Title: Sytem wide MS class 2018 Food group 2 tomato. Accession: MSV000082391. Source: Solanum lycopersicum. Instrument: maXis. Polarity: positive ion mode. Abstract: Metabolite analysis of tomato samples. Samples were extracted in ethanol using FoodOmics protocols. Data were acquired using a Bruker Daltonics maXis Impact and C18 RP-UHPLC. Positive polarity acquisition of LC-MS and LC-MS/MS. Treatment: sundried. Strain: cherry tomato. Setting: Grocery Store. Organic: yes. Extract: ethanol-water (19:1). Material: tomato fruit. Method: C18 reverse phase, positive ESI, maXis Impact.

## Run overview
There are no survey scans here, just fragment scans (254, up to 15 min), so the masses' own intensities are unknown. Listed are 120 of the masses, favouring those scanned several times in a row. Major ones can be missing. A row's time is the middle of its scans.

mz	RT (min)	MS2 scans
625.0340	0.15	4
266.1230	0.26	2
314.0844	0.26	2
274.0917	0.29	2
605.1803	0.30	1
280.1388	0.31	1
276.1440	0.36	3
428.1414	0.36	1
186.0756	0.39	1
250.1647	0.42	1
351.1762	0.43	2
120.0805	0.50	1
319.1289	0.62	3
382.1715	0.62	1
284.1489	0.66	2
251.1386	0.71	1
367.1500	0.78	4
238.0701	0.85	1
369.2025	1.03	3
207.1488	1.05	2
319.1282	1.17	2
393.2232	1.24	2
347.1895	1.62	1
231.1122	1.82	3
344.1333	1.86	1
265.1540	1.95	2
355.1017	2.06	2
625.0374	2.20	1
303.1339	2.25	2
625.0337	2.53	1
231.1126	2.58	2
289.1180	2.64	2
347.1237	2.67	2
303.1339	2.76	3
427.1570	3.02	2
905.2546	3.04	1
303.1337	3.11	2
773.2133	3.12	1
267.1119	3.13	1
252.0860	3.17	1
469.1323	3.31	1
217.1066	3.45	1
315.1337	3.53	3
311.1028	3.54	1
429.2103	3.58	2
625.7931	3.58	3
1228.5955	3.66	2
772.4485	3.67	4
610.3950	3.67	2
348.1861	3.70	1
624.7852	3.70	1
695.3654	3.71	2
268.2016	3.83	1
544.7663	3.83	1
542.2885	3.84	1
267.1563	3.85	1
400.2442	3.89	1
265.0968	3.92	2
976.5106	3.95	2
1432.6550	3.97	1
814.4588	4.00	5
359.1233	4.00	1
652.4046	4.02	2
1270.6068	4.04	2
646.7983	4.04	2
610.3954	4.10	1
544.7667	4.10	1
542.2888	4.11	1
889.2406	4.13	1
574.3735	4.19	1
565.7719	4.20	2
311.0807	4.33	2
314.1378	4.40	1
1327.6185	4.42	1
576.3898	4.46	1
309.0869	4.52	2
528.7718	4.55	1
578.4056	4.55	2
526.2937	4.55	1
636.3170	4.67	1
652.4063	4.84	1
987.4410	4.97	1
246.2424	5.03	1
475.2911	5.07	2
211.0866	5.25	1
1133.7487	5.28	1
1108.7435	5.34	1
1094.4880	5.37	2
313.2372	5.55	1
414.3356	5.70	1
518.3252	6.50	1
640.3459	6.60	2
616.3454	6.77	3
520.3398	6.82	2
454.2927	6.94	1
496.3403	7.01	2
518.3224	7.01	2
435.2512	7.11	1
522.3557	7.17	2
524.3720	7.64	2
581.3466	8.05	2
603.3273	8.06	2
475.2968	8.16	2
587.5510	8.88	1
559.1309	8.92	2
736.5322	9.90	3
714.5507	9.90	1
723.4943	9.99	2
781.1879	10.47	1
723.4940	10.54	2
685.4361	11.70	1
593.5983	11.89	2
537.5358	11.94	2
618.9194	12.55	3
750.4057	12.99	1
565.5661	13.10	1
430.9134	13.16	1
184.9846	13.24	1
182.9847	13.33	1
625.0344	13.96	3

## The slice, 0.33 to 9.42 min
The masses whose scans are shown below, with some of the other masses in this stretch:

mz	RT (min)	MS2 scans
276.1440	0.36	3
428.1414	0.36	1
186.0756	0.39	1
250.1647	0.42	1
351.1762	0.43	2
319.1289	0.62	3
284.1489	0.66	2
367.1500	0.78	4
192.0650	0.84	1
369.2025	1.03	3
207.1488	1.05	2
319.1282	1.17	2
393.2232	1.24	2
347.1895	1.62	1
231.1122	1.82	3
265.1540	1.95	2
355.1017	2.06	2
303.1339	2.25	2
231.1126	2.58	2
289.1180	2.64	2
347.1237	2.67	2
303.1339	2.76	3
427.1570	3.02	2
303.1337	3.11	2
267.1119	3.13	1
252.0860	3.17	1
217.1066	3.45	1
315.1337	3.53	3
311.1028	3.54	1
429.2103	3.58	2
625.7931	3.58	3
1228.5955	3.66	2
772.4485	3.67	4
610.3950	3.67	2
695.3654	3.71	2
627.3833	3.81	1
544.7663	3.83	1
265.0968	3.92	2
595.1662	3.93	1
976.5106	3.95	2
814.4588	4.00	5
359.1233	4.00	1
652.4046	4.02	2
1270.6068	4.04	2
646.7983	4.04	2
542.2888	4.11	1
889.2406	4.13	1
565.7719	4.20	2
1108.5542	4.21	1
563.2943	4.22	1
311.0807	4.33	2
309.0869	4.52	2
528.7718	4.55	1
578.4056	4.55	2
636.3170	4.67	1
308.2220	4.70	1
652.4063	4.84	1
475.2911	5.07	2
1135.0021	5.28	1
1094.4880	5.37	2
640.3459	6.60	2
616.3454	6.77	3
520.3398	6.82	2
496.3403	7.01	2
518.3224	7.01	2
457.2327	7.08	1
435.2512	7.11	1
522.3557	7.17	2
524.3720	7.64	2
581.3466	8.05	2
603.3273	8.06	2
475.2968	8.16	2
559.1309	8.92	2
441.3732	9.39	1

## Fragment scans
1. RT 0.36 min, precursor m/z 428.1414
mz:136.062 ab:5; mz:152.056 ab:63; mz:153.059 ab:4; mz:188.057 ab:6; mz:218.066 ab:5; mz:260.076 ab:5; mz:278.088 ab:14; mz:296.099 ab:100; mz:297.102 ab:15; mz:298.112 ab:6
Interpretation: Likely formula C16H21N5O9 ([M+H]+, ion C16H22N5O9+). Estimated probability 0.85.
Peaks: m/z 136.062 C5H6N5+; m/z 152.056 C5H6N5O+; m/z 188.057 C8H6N5O+; m/z 278.088 C11H12N5O4+; m/z 296.099 C11H14N5O5+

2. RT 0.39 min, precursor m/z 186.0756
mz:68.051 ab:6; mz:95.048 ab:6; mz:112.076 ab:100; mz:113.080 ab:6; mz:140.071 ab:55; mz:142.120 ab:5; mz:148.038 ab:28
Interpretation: Likely formula C8H11NO4 ([M+H]+, ion C8H12NO4+). Estimated probability 0.85.
Peaks: m/z 95.048 C6H7O+ (C2H5NO3 lost); m/z 112.076 C6H10NO+ (C2H2O3 lost); m/z 140.071 C7H10NO2+ (CH2O2 lost)
Candidates for C8H11NO4 [M+H]+, with the chance of each: CC(=O)CN1C(=O)CCC1C(=O)O (in silico), p=0.09; 1-(2-oxopropanoyl)pyrrolidine-2-carboxylic acid, CC(=O)C(=O)N1CCCC1C(=O)O, p=0.05; other, p=0.86

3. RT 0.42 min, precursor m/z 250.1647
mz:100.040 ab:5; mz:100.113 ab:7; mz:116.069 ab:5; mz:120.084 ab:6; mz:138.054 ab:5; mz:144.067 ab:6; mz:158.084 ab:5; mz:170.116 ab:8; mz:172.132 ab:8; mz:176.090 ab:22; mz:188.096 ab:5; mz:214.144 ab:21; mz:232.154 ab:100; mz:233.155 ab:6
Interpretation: Neutral losses: H2O to 232.154, 2 H2O to 214.144. Tentative formulas, best first: C11H24NO5+, score 0.89. Top candidate: [M+H]+ of C11H23NO5. Assuming C11H24NO5+: fragment formulas: 232.154 C11H22NO4+, 214.144 C11H20NO3+, 172.132 C9H18NO2+, 100.040 C4H6NO2+. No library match.

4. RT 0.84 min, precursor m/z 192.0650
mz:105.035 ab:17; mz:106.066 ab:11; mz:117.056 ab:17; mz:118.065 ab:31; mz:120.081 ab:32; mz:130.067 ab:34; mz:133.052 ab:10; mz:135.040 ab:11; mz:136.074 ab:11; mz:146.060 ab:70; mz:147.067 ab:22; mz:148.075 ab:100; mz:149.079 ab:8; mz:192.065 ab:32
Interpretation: Likely formula C10H9NO3 ([M+H]+, ion C10H10NO3+). Estimated probability 0.86.
Peaks: m/z 106.066 C7H8N+ (C3H2O3 lost); m/z 118.065 C8H8N+ (C2H2O3 lost); m/z 120.081 C8H10N+ (C2O3 lost); m/z 133.052 C8H7NO+•; m/z 146.060 C9H8NO+ (CH2O2 lost); m/z 147.067 C9H9NO+•; m/z 148.075 C9H10NO+ (CO2 lost); m/z 192.065 precursor

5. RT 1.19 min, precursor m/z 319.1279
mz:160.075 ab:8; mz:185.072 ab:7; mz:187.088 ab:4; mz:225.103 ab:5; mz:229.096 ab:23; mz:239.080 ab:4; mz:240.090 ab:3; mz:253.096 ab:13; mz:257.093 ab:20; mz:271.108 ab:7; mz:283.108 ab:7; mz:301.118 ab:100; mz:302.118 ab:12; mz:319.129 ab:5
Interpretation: Likely formula C16H18N2O5 ([M+H]+, ion C16H19N2O5+). Estimated probability 0.84.
Peaks: m/z 160.075 C10H10NO+; m/z 229.096 C13H13N2O2+ (C3H6O3 lost); m/z 253.096 C15H13N2O2+; m/z 257.093 C14H13N2O3+ (C2H6O2 lost); m/z 271.108 C15H15N2O3+ (CH4O2 lost); m/z 283.108 C16H15N2O3+ (2 H2O lost); m/z 301.118 C16H17N2O4+ (H2O lost); m/z 319.129 precursor

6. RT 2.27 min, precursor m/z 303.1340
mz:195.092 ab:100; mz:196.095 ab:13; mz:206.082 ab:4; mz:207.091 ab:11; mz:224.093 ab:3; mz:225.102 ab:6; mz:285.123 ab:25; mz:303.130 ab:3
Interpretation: Tentatively Aspergillspin B, OCC(O)C(O)CC(O)c1nccc2c1[nH]c1ccccc12 (C16H18N2O4, [M+H]+). Estimated probability 0.63.
Peaks: m/z 195.092 C13H11N2+; m/z 207.091 C14H11N2+; m/z 225.102 C14H13N2O+ (C2H6O3 lost); m/z 285.123 C16H17N2O3+ (H2O lost); m/z 303.130 precursor
Candidates for C16H18N2O4 [M+H]+, with the chance of each: Aspergillspin B, OCC(O)C(O)CC(O)c1nccc2c1[nH]c1ccccc12, p=0.63; other, p=0.37

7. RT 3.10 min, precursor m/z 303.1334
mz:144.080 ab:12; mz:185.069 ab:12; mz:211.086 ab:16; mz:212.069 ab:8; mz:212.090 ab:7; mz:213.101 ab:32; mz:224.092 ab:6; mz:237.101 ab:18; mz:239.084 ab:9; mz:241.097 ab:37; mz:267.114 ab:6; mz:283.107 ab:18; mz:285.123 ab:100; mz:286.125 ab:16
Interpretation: Likely formula C16H18N2O4 ([M+H]+, ion C16H19N2O4+). Estimated probability 0.90.
Peaks: m/z 144.080 C10H10N+; m/z 211.086 C13H11N2O+ (C3H8O3 lost); m/z 224.092 C11H14NO4+ (C5H5N lost); m/z 237.101 C15H13N2O+; m/z 241.097 C14H13N2O2+ (C2H6O2 lost); m/z 285.123 C16H17N2O3+ (H2O lost)

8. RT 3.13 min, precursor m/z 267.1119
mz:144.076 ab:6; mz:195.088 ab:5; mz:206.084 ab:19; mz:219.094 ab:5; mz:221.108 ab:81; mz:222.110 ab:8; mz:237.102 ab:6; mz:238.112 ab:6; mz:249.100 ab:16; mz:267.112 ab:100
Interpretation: Neutral losses: H2O to 249.100. Tentative formulas, best first: C16H15N2O2+, score 0.88. Top candidate: [M+H]+ of C16H14N2O2. Assuming C16H15N2O2+: assigned product ions: 237.102 C15H13N2O+, 221.108 C15H13N2+. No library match.

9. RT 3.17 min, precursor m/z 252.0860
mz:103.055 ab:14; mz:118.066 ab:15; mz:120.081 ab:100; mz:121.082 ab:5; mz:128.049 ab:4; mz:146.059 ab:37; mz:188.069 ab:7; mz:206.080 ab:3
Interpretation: Tentatively n-carboxyacetyl-d-phenylalanine, O=C(O)CC(=O)NC(Cc1ccccc1)C(=O)O (C12H13NO5, [M+H]+). Estimated probability 0.52.
Peaks: m/z 120.081 C8H10N+; m/z 146.059 C9H8NO+
Candidates for C12H13NO5 [M+H]+, with the chance of each: n-carboxyacetyl-d-phenylalanine, O=C(O)CC(=O)NC(Cc1ccccc1)C(=O)O, p=0.52; other, p=0.48

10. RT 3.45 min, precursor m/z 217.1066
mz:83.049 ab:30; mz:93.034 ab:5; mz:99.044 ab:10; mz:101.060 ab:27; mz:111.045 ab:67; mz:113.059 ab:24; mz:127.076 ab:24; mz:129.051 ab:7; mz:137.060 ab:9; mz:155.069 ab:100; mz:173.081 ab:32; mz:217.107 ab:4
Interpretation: Likely formula C10H16O5 ([M+H]+, ion C10H17O5+). Estimated probability 0.87.
Peaks: m/z 83.049 C5H7O+; m/z 93.034 C6H5O+; m/z 99.044 C5H7O2+; m/z 101.060 C5H9O2+; m/z 111.045 C6H7O2+; m/z 113.059 C6H9O2+; m/z 127.076 C7H11O2+ (C3H6O3 lost); m/z 137.060 C8H9O2+; m/z 155.069 C8H11O3+ (C2H6O2 lost); m/z 173.081 C8H13O4+ (C2H4O lost); m/z 217.107 precursor

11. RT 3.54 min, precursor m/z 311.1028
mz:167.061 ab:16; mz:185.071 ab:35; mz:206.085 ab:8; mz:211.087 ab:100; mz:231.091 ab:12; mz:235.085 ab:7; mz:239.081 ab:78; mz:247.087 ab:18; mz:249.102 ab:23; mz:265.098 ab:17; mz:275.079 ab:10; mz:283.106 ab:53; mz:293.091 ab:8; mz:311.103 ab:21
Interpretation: Reads as metal adduct ion. Estimated probability 0.69.

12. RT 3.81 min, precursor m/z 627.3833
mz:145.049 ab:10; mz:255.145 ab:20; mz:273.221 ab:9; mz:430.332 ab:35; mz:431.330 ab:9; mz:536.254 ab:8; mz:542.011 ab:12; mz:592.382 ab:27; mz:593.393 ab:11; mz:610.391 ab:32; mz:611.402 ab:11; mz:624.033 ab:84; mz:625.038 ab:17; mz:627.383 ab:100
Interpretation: Best ion formula, uncertain: C28H51N8O8+. A better scan would help confirm this. Some main peaks are unassigned, so the spectrum may be mixed.

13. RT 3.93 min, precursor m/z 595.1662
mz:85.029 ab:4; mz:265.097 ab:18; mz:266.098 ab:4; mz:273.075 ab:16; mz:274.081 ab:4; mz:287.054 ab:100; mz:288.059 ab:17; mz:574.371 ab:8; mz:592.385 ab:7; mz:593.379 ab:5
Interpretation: [M]+ of C27H31O15; a weak lead is Cyanidin-3-O-rutinoside, CC1OC(OCC2OC(Oc3cc4c(O)cc(O)cc4[o+]c3-c3ccc(O)c(O)c3)C(O)C(O)C2O)C(O)C(O)C1O or something close to it. Estimated probability 0.55. Class: Flavonoids.
Peaks: m/z 273.075 C15H13O5+; m/z 287.054 C15H11O6+

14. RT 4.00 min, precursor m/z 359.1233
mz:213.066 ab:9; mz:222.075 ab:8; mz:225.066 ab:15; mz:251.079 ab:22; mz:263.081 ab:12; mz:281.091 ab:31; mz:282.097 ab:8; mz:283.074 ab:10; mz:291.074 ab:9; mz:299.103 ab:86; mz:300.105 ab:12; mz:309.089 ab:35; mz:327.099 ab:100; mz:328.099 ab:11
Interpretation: Likely formula C18H18N2O6 ([M+H]+, ion C18H19N2O6+). Estimated probability 0.97.
Peaks: m/z 213.066 C12H9N2O2+; m/z 222.075 C11H12NO4+; m/z 225.066 C13H9N2O2+; m/z 251.079 C12H13NO5+•; m/z 263.081 C16H11N2O2+; m/z 281.091 C16H13N2O3+ (C2H6O3 lost); m/z 299.103 C16H15N2O4+ (C2H4O2 lost)

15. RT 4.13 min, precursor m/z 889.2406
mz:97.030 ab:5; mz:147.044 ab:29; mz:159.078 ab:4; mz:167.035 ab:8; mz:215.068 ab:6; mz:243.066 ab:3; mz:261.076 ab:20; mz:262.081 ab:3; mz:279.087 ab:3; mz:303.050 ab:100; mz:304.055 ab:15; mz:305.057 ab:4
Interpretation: Formula: undetermined. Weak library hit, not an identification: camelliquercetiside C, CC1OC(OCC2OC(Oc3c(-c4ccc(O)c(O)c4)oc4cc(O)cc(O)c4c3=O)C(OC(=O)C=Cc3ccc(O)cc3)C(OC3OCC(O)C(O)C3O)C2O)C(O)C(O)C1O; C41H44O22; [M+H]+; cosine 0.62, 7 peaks.

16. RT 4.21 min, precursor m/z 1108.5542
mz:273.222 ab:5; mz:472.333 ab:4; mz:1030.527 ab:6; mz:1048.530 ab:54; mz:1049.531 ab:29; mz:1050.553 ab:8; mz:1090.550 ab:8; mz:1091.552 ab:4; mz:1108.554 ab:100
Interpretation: [M+H]+ of C52H85NO24; a weak lead is CC(=O)OC1C(C)CNC2C(C)C3C(CC4C5CCC6CC(OC7OC(CO)C(OC8OC(CO)C(O)C(OC9OCC(O)C(O)C9O)C8OC8OC(CO)C(O)C(O)C8O)C(O)C7O)CCC6(C)C5CCC43C)OC21O or something close to it. Estimated probability 0.68. Class: Steroids and steroid derivatives.
Peaks: m/z 273.222 C19H29O+; m/z 1030.527 C51H82O21+•; m/z 1048.530 C50H82NO22+ (C2H4O2 lost); m/z 1108.554 precursor
Candidates for C52H85NO24 [M+H]+, with the chance of each: CC(=O)OC1C(C)CNC2C(C)C3C(CC4C5CCC6CC(OC7OC(CO)C(OC8OC(CO)C(O)C(OC9OCC(O)C(O)C9O)C8OC8OC(CO)C(O)C(O)C8O)C(O)C7O)CCC6(C)C5CCC43C)OC21O, p=0.17; CC(=O)OC1CC(CO)CNC12OC1CC3C4CCC5CC(OC6OC(CO)C(OC7OC(CO)C(O)C(OC8OCC(O)C(O)C8O)C7OC7OC(CO)C(O)C(O)C7O)C(O)C6O)CCC5(C)C4CCC3(C)C1C2C (in silico), p=0.05; other, p=0.78

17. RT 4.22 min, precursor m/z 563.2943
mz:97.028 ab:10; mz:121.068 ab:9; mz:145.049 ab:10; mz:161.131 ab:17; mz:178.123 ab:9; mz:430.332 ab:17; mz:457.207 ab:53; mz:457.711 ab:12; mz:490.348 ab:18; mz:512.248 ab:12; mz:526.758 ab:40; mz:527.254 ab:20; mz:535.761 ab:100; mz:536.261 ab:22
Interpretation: By mass alone: 161.131 C12H17+, 97.028 C5H5O2+. Formula: undetermined. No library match.

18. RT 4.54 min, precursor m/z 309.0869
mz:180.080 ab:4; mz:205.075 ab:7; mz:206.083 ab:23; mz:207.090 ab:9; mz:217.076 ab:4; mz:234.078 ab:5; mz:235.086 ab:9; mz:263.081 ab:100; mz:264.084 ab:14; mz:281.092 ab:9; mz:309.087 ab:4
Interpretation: [M+H]+ of C17H12N2O4, probably Flazin, O=C(O)c1cc2c([nH]c3ccccc32)c(-c2ccc(CO)o2)n1. Estimated probability 0.81.
Peaks: m/z 180.080 C13H10N+; m/z 205.075 C14H9N2+; m/z 206.083 C14H10N2+•; m/z 207.090 C14H11N2+; m/z 235.086 C15H11N2O+ (C2H2O3 lost); m/z 263.081 C16H11N2O2+ (CH2O2 lost); m/z 281.092 C16H13N2O3+ (CO lost); m/z 309.087 precursor
Candidates for C17H12N2O4 [M+H]+, with the chance of each: Flazin, O=C(O)c1cc2c([nH]c3ccccc32)c(-c2ccc(CO)o2)n1, p=0.81; other, p=0.19

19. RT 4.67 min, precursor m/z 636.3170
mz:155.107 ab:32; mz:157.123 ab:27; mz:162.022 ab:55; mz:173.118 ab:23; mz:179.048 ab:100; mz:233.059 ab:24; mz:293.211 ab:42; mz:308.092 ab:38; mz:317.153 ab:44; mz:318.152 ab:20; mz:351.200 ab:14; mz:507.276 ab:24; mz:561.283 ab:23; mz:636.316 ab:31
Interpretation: Likely formula C28H49N3O11S ([M+H]+, ion C28H50N3O11S+). Estimated probability 0.70.
Peaks: m/z 155.107 C9H15O2+; m/z 162.022 C5H8NO3S+; m/z 173.118 C9H17O3+; m/z 293.211 C18H29O3+; m/z 318.152 C18H24NO2S+; m/z 351.200 C16H31O8+; m/z 561.283 C26H45N2O9S+ (C2H5NO2 lost); m/z 636.316 precursor

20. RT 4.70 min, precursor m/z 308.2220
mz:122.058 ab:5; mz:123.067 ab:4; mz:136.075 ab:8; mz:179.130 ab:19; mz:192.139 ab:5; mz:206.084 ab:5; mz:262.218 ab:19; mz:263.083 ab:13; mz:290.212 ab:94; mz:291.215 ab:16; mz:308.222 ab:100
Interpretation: Best ion formula, uncertain: C18H30NO3+. The call may need more than this one scan. Estimated probability 0.66.
Peaks: m/z 136.075 C8H10NO+; m/z 179.130 C11H17NO+•; m/z 192.139 C12H18NO+; m/z 290.212 C18H28NO2+ (H2O lost); m/z 308.222 precursor

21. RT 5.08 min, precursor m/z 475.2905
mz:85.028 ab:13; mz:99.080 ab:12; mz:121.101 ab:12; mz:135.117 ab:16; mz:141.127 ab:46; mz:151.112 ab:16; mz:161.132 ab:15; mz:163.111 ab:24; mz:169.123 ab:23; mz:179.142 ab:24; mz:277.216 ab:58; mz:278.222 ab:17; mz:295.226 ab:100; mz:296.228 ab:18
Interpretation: Neutral losses: C6H12O6 to 295.226. By mass alone: 161.132 C12H17+, 151.112 C10H15O+, 141.127 C9H17O+, 121.101 C9H13+, 85.028 C4H5O2+. Formula: undetermined. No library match.

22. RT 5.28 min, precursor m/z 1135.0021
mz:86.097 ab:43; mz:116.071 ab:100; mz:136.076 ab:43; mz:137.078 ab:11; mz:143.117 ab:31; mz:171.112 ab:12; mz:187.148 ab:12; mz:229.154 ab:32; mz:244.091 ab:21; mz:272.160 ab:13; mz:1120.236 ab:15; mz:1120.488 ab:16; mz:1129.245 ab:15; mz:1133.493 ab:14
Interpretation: By mass alone: 136.076 C8H10NO+, 116.071 C5H10NO2+, 86.097 C5H12N+. Often a marker: 136.076 (tyrosine immonium), 86.097 (leucine or isoleucine immonium); isomers are possible. Formula: undetermined. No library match.

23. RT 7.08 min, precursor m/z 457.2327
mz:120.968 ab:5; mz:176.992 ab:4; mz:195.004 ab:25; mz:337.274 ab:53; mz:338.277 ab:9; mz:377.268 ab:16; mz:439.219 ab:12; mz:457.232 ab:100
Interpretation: Ion formula C21H39NaO7P+; adduct and structure open.

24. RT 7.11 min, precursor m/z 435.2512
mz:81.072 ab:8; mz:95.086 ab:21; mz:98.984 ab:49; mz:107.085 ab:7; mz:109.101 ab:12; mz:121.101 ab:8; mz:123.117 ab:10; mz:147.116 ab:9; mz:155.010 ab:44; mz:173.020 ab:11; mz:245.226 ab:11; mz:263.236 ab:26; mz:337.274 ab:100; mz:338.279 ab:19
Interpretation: A weak lead: LPA 18:2, C21H39O7P, [M+H]+. Estimated probability 0.58.
Peaks: m/z 95.086 C7H11+; m/z 98.984 H4O4P+; m/z 107.085 C8H11+; m/z 109.101 C8H13+; m/z 121.101 C9H13+; m/z 123.117 C9H15+; m/z 147.116 C11H15+; m/z 155.010 C3H8O5P+; m/z 173.020 C3H10O6P+; m/z 245.226 C18H29+; m/z 263.236 C18H31O+; m/z 337.274 C21H37O3+ (H3PO4 lost)

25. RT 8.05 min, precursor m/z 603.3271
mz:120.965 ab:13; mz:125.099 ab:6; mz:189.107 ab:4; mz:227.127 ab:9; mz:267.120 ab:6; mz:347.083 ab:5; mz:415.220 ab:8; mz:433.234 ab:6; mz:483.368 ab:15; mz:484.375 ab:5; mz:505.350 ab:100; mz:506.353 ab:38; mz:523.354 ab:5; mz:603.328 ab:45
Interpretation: A weak lead: PA 25:1;O2, C28H53O10P, [M+Na]+. Estimated probability 0.63.
Peaks: m/z 227.127 C12H19O4+; m/z 267.120 C12H20NaO5+; m/z 415.220 C19H37NaO6P+; m/z 433.234 C21H38O7P+; m/z 505.350 C28H50NaO6+ (H3PO4 lost); m/z 603.328 precursor

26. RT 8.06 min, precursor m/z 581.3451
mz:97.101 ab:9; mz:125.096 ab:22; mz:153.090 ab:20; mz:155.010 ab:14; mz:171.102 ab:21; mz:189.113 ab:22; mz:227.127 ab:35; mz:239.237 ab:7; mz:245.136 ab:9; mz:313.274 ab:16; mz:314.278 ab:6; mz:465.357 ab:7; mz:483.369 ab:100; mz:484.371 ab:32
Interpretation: Comes out with scan 25, and the two masses fit one molecule, C28H53O10P, as [M+Na]+ there and [M+H]+ here. A weak lead: PA 25:1;O2, C28H53O10P, [M+H]+. Estimated probability 0.98.
Peaks: m/z 97.101 C7H13+; m/z 125.096 C8H13O+; m/z 153.090 C9H13O2+; m/z 155.010 C3H8O5P+; m/z 171.102 C9H15O3+; m/z 227.127 C12H19O4+; m/z 239.237 C16H31O+; m/z 313.274 C19H37O3+; m/z 483.369 C28H51O6+ (H3PO4 lost)

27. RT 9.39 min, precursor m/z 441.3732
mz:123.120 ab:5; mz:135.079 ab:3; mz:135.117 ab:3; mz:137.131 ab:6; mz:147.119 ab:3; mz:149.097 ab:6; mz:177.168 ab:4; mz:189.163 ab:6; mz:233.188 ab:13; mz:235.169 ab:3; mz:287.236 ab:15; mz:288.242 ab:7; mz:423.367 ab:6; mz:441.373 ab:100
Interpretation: Ion formula C30H49O2+; adduct and structure open. A better scan would help confirm this.

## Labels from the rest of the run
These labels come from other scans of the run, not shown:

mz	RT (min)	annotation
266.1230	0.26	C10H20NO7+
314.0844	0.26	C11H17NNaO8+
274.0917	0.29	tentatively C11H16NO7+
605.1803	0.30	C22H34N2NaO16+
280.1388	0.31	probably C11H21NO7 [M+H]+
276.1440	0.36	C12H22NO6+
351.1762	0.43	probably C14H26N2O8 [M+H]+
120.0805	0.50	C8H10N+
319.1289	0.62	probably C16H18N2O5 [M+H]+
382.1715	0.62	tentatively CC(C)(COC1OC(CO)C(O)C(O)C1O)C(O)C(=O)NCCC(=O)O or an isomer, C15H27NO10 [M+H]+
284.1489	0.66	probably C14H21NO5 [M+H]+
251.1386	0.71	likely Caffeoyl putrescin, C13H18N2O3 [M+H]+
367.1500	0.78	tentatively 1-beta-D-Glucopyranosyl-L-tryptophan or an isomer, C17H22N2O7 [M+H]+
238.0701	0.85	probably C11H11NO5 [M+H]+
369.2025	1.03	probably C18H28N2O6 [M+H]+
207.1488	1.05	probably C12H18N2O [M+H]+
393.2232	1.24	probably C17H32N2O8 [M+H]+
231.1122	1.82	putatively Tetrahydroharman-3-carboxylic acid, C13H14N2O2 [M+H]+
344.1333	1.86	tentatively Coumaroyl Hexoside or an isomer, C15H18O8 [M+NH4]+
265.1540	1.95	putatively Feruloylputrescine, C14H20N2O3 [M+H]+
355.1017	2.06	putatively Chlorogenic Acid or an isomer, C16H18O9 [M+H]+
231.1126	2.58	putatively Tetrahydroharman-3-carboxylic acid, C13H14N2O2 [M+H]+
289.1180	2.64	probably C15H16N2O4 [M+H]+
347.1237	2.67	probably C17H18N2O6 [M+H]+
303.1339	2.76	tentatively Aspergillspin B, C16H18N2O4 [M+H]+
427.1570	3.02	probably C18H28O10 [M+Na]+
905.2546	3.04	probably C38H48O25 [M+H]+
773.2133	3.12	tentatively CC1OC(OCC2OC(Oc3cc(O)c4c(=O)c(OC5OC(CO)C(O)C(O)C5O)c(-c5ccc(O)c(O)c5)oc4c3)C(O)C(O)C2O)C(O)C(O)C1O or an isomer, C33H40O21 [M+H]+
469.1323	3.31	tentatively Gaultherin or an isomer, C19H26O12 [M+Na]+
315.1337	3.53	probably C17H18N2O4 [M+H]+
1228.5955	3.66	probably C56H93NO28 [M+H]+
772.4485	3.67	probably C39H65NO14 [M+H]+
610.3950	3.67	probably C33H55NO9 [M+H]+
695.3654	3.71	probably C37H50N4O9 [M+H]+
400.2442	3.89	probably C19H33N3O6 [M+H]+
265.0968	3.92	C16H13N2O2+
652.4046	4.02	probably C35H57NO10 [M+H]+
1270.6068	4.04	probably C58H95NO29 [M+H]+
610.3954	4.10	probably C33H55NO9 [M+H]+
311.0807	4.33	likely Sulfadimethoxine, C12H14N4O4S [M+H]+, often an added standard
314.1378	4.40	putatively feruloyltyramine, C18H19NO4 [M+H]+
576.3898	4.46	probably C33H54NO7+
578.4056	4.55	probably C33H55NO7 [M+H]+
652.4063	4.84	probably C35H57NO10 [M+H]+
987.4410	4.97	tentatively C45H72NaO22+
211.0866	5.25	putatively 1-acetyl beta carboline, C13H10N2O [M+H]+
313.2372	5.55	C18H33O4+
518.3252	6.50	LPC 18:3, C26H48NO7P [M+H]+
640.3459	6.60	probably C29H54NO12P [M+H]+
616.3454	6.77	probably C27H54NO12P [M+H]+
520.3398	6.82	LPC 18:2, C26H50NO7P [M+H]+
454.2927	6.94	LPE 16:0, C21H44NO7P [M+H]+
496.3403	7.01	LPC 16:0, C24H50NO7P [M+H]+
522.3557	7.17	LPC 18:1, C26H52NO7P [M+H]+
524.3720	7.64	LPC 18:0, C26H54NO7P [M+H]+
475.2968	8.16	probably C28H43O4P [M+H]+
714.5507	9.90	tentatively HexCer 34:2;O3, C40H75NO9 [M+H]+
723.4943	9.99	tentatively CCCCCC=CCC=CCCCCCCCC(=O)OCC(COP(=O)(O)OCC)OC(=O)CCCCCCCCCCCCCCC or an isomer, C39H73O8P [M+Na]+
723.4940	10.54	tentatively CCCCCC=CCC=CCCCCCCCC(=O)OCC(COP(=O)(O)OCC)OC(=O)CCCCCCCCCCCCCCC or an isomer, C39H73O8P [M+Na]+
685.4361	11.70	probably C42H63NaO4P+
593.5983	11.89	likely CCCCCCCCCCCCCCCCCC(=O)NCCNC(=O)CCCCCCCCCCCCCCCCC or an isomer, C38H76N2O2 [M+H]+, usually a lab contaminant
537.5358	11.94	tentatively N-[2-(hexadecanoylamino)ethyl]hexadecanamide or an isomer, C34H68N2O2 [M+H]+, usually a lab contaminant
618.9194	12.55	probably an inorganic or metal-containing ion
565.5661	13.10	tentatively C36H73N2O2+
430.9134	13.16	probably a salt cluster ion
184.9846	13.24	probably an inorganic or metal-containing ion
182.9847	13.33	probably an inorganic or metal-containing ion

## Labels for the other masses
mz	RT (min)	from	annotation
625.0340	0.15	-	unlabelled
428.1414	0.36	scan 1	probably C16H21N5O9 [M+H]+
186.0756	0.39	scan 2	probably C8H11NO4 [M+H]+
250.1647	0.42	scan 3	unlabelled
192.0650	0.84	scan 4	probably C10H9NO3 [M+H]+
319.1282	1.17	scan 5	probably C16H18N2O5 [M+H]+
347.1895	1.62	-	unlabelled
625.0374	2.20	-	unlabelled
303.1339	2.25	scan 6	tentatively Aspergillspin B, C16H18N2O4 [M+H]+
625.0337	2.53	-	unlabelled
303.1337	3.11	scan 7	probably C16H18N2O4 [M+H]+
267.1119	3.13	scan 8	unlabelled
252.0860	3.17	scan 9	tentatively n-carboxyacetyl-d-phenylalanine, C12H13NO5 [M+H]+
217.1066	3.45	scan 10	probably C10H16O5 [M+H]+
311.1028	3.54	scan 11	probably a metal adduct ion
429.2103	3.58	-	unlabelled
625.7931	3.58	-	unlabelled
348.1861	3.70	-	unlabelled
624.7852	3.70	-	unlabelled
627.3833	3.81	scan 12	tentatively C28H51N8O8+ (the spectrum may be mixed)
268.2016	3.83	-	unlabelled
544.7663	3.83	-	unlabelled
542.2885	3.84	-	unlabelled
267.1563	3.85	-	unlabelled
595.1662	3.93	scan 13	tentatively Cyanidin-3-O-rutinoside or an isomer, C27H31O15 [M]+
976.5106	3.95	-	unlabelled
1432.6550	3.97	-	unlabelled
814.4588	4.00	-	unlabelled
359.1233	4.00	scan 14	probably C18H18N2O6 [M+H]+
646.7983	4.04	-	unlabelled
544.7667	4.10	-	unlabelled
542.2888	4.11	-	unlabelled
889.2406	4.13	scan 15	unlabelled
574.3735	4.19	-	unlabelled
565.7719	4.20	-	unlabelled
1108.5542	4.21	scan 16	tentatively CC(=O)OC1C(C)CNC2C(C)C3C(CC4C5CCC6CC(OC7OC(CO)C(OC8OC(CO)C(O)C(OC9OCC(O)C(O)C9O)C8OC8OC(CO)C(O)C(O)C8O)C(O)C7O)CCC6(C)C5CCC43C)OC21O or an isomer, C52H85NO24 [M+H]+
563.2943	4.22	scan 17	unlabelled
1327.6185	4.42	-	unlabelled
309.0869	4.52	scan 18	likely Flazin, C17H12N2O4 [M+H]+
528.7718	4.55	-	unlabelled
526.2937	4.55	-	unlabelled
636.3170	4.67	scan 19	probably C28H49N3O11S [M+H]+
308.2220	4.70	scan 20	tentatively C18H30NO3+
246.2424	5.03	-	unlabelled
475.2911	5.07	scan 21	unlabelled
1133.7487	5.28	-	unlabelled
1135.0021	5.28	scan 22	unlabelled
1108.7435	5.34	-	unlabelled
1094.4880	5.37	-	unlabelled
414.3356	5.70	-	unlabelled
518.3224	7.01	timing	probably [M+Na]+ of the molecule that gives 496.3403 (LPC 16:0)
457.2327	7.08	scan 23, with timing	probably [M+Na]+ of the molecule that gives 435.2512 (tentatively LPA 18:2)
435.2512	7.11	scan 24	tentatively LPA 18:2, C21H39O7P [M+H]+
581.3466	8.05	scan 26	tentatively PA 25:1;O2, C28H53O10P [M+H]+
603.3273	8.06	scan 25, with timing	probably [M+Na]+ of the molecule that gives 581.3466 (tentatively PA 25:1;O2)
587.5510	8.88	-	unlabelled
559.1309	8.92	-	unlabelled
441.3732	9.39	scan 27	probably C30H49O2+
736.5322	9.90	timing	probably [M+Na]+ of the molecule that gives 714.5507 (tentatively HexCer 34:2;O3)
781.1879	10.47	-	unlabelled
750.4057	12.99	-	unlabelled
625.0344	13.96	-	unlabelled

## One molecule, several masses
- At 7.01 min, 2 masses probably come from one molecule, LPC 16:0 (C24H50NO7P): 496.3403 [M+H]+ and 518.3224 [M+Na]+.
- At 7.11 min, 2 masses probably come from one molecule, tentatively LPA 18:2 (C21H39O7P): 435.2512 [M+H]+ and 457.2327 [M+Na]+.
- At 8.05 min, 2 masses probably come from one molecule, tentatively PA 25:1;O2 (C28H53O10P): 581.3466 [M+H]+ and 603.3273 [M+Na]+.
- At 9.90 min, 2 masses probably come from one molecule, tentatively HexCer 34:2;O3 (C40H75NO9): 714.5507 [M+H]+ and 736.5322 [M+Na]+.